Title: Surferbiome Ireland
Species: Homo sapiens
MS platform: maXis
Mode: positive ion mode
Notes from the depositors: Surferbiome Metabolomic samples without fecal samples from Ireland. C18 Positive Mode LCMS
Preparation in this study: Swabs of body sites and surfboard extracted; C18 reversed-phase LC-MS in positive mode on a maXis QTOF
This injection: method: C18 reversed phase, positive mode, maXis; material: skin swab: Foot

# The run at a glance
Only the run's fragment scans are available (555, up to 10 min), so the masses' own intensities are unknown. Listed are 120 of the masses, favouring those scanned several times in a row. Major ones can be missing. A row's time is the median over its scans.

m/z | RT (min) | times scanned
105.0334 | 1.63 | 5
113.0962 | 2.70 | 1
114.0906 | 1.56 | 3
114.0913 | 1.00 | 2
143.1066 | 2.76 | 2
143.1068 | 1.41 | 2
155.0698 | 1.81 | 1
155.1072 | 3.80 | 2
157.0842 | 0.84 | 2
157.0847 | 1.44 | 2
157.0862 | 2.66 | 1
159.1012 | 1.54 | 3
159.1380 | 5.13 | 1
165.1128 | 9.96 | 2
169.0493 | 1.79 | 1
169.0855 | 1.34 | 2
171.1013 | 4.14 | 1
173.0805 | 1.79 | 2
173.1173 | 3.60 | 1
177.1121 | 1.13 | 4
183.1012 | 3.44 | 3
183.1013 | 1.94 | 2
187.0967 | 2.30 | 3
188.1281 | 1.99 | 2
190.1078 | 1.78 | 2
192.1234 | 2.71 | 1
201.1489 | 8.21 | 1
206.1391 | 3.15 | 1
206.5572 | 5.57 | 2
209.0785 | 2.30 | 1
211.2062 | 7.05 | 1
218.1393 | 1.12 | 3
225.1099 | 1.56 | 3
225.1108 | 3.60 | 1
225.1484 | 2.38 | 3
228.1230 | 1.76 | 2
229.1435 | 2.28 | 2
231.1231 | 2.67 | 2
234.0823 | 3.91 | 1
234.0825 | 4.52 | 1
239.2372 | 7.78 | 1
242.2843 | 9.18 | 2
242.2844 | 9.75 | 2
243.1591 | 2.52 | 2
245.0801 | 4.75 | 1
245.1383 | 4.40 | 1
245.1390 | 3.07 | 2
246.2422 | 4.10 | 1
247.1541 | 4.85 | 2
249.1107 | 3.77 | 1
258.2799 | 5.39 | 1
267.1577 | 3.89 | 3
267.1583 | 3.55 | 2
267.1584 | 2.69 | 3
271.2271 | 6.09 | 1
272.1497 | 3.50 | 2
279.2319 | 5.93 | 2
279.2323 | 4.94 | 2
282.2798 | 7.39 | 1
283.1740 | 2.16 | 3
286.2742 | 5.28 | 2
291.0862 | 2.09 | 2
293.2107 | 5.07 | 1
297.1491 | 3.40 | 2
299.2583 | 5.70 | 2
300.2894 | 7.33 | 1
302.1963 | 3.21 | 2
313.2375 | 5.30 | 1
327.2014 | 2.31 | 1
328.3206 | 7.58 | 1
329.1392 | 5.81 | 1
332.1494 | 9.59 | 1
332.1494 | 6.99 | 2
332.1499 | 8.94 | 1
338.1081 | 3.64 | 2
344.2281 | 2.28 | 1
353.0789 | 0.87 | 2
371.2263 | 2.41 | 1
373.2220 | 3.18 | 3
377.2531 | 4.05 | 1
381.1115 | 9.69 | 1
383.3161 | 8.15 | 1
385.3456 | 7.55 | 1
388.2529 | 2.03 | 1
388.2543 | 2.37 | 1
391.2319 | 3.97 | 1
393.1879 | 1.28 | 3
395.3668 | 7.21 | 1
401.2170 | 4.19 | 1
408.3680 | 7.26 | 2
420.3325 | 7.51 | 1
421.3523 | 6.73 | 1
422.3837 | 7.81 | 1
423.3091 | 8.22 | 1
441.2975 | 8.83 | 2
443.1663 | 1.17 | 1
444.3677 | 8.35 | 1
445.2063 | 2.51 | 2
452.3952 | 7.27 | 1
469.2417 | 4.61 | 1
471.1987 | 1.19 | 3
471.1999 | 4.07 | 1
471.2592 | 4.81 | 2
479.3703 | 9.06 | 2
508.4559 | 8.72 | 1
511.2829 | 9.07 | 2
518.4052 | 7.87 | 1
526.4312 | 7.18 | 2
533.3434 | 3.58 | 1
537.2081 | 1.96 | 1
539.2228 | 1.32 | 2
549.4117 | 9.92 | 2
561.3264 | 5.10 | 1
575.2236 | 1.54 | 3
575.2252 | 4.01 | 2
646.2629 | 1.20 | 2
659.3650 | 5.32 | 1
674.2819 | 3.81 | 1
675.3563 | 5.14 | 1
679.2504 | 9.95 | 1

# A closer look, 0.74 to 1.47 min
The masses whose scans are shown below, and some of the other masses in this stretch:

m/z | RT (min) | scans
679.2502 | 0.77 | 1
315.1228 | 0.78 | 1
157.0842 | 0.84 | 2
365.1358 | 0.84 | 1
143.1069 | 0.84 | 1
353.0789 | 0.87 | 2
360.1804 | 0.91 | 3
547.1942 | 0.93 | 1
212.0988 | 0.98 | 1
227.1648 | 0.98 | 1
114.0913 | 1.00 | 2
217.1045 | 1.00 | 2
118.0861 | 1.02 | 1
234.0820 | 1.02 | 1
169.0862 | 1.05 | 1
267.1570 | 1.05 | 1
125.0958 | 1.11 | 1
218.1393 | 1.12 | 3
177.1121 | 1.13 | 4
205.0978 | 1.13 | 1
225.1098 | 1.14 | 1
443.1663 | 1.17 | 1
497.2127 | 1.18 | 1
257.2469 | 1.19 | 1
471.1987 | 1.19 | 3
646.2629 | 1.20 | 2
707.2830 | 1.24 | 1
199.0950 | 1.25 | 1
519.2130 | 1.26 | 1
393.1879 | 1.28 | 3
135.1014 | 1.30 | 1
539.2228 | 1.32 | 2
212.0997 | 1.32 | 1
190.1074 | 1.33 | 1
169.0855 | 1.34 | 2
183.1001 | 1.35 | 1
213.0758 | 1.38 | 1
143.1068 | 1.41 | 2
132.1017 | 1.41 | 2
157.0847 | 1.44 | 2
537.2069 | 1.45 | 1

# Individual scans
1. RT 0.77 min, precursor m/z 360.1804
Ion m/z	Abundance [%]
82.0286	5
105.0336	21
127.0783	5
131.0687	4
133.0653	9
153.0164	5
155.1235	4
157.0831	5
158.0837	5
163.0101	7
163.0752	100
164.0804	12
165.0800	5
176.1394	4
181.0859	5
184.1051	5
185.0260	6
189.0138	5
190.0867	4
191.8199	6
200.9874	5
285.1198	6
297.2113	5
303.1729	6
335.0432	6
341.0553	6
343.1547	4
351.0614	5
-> The ion is C20H26NO5+.
Assigned peaks: 82.0286 = C4H4NO+; 105.0336 = C7H5O+; 133.0653 = C9H9O+; 163.0752 = C10H11O2+; 181.0859 = C10H13O3+; 190.0867 = C11H12NO2+; 343.1547 = C20H23O5+

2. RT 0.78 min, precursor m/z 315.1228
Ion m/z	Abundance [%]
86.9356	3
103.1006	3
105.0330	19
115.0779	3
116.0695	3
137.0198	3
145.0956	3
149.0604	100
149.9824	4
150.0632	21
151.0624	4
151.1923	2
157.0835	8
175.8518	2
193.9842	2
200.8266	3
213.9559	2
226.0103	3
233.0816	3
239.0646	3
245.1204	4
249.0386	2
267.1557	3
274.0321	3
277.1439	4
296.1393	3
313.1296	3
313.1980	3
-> Ion C18H19O5+, likely [M+H]+ of C18H18O5; structure open. This scan alone may not settle the call.
Candidates for C18H18O5 [M+H]+, with the chance of each: 35% Diethylene glycol dibenzoate, O=C(OCCOCCOC(=O)c1ccccc1)c1ccccc1; 65% none of these
Assigned peaks: 105.0330 = C7H5O+; 149.0604 = C9H9O2+

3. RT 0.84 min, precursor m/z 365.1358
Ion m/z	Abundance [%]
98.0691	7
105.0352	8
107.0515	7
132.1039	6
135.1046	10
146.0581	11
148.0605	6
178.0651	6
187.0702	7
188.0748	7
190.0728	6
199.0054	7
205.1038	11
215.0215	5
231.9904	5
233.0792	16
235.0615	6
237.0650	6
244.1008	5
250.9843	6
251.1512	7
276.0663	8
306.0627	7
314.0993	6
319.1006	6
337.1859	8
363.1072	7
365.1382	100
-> The ion is C20H22NaO5+. This ion alone may not settle the call.

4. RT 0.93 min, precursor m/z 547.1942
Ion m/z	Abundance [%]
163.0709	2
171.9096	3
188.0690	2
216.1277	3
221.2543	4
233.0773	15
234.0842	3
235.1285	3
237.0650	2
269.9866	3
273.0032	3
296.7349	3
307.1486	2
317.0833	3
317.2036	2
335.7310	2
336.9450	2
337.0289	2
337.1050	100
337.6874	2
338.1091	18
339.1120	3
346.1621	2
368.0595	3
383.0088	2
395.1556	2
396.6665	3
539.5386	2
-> Tentative formulas, best first: C26H31N2O11+ 0.09.

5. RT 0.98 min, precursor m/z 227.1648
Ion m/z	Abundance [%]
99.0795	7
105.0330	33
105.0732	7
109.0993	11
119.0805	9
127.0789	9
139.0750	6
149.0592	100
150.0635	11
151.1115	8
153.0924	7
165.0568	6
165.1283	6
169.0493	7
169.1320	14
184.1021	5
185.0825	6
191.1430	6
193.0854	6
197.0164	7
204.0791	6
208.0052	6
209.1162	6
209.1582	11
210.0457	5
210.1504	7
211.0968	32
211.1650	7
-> Best ion formula, uncertain: C13H23O3+. This scan alone may not settle the call. Much of the strong signal is not assigned to this ion.

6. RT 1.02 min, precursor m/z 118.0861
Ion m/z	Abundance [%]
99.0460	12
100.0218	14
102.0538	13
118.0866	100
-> Best ion formula, uncertain: C5H12NO2+. This scan alone may not settle the call.

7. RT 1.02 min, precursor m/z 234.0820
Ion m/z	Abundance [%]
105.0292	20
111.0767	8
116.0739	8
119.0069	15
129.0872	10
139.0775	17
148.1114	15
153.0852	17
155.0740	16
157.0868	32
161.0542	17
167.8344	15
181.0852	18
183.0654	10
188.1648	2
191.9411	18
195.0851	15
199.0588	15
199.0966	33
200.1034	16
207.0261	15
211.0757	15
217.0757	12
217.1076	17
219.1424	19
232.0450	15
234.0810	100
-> Fragments with one fitting formula: 157.0868 C8H13O3+.

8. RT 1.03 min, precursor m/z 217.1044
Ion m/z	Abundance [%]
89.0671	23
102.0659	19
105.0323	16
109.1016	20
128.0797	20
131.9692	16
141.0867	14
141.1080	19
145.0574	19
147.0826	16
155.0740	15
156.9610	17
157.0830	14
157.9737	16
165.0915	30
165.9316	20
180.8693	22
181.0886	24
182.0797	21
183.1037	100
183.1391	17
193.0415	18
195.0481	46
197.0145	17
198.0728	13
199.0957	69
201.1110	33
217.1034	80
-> Best ion formula, uncertain: C6H13N6O3+. Much of the strong signal is not assigned to this ion.

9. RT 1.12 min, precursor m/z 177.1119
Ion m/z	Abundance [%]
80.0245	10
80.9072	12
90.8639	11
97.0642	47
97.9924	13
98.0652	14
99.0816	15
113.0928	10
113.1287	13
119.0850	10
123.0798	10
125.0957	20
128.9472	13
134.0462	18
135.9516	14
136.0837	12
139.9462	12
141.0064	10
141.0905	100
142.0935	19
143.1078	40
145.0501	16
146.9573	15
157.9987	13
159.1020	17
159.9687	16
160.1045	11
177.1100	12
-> Ion C8H17O4+, likely [M+H]+ of C8H16O4; structure open.

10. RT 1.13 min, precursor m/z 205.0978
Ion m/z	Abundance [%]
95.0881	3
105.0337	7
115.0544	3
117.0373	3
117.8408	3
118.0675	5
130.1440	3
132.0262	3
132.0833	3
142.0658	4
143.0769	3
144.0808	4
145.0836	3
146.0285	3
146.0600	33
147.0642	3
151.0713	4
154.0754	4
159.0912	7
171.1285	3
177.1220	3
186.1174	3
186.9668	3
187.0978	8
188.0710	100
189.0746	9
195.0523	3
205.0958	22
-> Likely Tryptophan, NC(Cc1c[nH]c2ccccc12)C(=O)O (C11H12N2O2, [M+H]+). Class: Indoles and derivatives.
Candidates for C11H12N2O2 [M+H]+, with the chance of each: 80% Tryptophan, NC(Cc1c[nH]c2ccccc12)C(=O)O; 20% none of these
Assigned peaks: 105.0337 = C7H5O+; 146.0600 = C9H8NO+; 159.0912 = C10H11N2+ tryptophan immonium; 188.0710 = C11H10NO2+; 205.0958 = C11H13N2O2+ (precursor)

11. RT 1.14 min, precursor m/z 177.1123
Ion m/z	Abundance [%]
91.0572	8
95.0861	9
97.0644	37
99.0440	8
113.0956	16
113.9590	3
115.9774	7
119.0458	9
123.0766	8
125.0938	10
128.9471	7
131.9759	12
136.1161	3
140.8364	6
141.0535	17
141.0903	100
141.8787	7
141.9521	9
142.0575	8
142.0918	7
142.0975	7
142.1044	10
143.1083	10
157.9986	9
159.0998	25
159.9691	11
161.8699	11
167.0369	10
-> Ion C8H17O4+, likely [M+H]+ of C8H16O4; structure open.
Assigned peaks: 95.0861 = C7H11+; 97.0644 = C6H9O+; 99.0440 = C5H7O2+; 113.0956 = C7H13O+; 141.0903 = C8H13O2+

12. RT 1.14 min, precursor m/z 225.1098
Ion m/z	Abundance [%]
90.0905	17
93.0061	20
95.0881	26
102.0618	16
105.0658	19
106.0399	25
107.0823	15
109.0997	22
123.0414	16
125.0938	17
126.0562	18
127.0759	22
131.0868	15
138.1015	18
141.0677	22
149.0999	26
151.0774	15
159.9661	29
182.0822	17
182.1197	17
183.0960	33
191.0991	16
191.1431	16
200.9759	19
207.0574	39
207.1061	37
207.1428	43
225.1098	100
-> Best ion formula, uncertain: C10H18NaO4+. This scan alone may not settle the call. Much of the strong signal is not assigned to this ion.

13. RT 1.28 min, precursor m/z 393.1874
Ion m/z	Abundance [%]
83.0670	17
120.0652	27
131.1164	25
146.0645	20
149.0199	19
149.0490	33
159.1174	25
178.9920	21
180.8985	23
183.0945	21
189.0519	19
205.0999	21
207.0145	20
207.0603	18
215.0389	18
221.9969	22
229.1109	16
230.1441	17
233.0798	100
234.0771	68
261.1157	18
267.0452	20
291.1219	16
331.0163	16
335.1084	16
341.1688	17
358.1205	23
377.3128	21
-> Fragments with one fitting formula: 159.1174 C12H15+, 120.0652 C4H10NO3+.

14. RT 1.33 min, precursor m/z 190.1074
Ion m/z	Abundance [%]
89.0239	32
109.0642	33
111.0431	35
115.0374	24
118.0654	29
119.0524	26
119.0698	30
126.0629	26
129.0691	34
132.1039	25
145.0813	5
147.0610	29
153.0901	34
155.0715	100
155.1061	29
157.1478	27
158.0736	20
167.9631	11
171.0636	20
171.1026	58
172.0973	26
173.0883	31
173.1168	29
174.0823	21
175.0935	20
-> The ion is C8H16NO4+. Much of the strong signal is not assigned to this ion.

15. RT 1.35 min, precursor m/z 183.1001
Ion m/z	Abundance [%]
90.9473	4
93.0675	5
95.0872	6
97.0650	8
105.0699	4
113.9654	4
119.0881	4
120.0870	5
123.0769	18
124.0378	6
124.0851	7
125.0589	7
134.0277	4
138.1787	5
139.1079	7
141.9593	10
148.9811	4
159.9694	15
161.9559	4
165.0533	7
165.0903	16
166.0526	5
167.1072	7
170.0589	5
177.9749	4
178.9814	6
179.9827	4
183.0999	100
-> Best ion formula, uncertain: C6H11N6O+.

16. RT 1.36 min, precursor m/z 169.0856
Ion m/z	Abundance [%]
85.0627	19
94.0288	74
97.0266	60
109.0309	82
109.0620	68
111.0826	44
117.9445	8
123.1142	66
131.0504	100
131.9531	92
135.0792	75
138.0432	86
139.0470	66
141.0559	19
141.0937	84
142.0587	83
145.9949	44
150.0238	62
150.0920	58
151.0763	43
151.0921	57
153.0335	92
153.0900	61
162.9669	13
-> Best ion formula, uncertain: C9H13O3+. This scan alone may not settle the call.

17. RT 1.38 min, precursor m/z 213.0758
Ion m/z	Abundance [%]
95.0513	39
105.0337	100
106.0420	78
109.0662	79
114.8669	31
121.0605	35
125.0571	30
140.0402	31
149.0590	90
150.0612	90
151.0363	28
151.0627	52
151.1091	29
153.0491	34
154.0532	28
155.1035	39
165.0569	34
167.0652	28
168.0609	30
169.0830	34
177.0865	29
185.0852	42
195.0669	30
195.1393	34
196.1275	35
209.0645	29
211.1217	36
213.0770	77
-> The ion is C10H13O5+. Much of the strong signal is not assigned to this ion.

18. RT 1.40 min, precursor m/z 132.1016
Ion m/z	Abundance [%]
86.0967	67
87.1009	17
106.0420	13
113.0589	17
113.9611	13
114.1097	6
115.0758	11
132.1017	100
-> [M+H]+ of C6H13NO2; a weak lead is Leucine, CC(C)CC(N)C(=O)O or something close to it. Class: Carboxylic acids and derivatives.
Assigned peaks: 86.0967 = C5H12N+; 115.0758 = C6H11O2+; 132.1017 = C6H14NO2+ (precursor)

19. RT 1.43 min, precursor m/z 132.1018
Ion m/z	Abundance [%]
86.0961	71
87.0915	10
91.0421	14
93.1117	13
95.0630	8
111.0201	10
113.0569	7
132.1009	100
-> Ion C6H14NO2+, likely [M+H]+ of C6H13NO2; structure open. Class: Carboxylic acids and derivatives.
Candidates for C6H13NO2 [M+H]+, with the chance of each: 13% Isoleucine, CCC(C)C(N)C(=O)O; 5% Leucine, CC(C)CC(N)C(=O)O; 82% none of these
Assigned peaks: 86.0961 = C5H12N+; 132.1009 = C6H14NO2+ (precursor)

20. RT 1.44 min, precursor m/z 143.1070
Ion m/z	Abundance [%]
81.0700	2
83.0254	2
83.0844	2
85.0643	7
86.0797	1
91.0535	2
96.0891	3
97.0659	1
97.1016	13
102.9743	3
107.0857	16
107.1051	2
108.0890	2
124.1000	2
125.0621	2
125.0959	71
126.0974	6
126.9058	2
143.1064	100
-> Ion C8H15O2+, likely [M+H]+ of C8H14O2; structure open.
Candidates for C8H14O2 [M+H]+, with the chance of each: 10% gamma-Octanolactone, CCCCC1CCC(=O)O1; 4% 3,6-Octanedione, CCC(=O)CCC(=O)CC; 4% 6-methylheptane-2,5-dione, CC(=O)CCC(=O)C(C)C; 3% 3-methylheptane-2,6-dione, CC(=O)CCC(C)C(C)=O; 3% 2,5-Octanedione, CCCC(=O)CCC(C)=O; 76% none of these
Assigned peaks: 85.0643 = C5H9O+; 97.1016 = C7H13+; 107.0857 = C8H11+; 125.0959 = C8H13O+; 143.1064 = C8H15O2+ (precursor)

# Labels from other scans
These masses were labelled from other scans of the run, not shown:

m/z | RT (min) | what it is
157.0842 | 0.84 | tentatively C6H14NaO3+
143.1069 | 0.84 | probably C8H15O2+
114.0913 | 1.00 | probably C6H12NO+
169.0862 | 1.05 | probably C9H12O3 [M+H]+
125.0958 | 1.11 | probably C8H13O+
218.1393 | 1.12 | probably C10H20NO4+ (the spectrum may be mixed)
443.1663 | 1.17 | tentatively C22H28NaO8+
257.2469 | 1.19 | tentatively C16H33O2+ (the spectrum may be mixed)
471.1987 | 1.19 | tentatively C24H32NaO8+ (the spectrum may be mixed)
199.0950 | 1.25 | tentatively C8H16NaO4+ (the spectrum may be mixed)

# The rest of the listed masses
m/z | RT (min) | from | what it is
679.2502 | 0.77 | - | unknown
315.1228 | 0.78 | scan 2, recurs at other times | probably C18H18O5 [M+H]+ (perhaps background, or a peak's tail)
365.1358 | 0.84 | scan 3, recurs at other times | probably C20H22NaO5+ (perhaps background, or a peak's tail)
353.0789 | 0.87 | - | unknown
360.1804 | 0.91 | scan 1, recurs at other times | C20H26NO5+ (perhaps background, or a peak's tail)
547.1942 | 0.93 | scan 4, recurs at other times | unknown (perhaps background, or a peak's tail)
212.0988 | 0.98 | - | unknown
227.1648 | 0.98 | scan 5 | tentatively C13H23O3+ (the spectrum may be mixed)
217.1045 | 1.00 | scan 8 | tentatively C6H13N6O3+ (the spectrum may be mixed)
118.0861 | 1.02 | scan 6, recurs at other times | tentatively C5H12NO2+ (perhaps background, or a peak's tail)
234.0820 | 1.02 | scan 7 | unknown
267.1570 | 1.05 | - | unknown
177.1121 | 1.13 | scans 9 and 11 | probably C8H16O4 [M+H]+
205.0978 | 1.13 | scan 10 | likely Tryptophan, C11H12N2O2 [M+H]+
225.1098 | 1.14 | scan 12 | tentatively C10H18NaO4+ (the spectrum may be mixed)
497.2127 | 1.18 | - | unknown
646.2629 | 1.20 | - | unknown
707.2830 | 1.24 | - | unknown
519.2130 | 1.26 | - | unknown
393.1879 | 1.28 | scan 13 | unknown
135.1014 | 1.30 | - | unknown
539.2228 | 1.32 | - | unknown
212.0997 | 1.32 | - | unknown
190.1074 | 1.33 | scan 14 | probably C8H16NO4+ (the spectrum may be mixed)
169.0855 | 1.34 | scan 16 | tentatively C9H13O3+
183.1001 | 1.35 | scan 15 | tentatively C6H11N6O+
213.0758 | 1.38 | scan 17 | probably C10H13O5+ (the spectrum may be mixed)
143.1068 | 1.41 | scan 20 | probably C8H14O2 [M+H]+
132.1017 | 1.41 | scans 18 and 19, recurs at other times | tentatively Leucine or an isomer, C6H13NO2 [M+H]+ (perhaps background, or a peak's tail)
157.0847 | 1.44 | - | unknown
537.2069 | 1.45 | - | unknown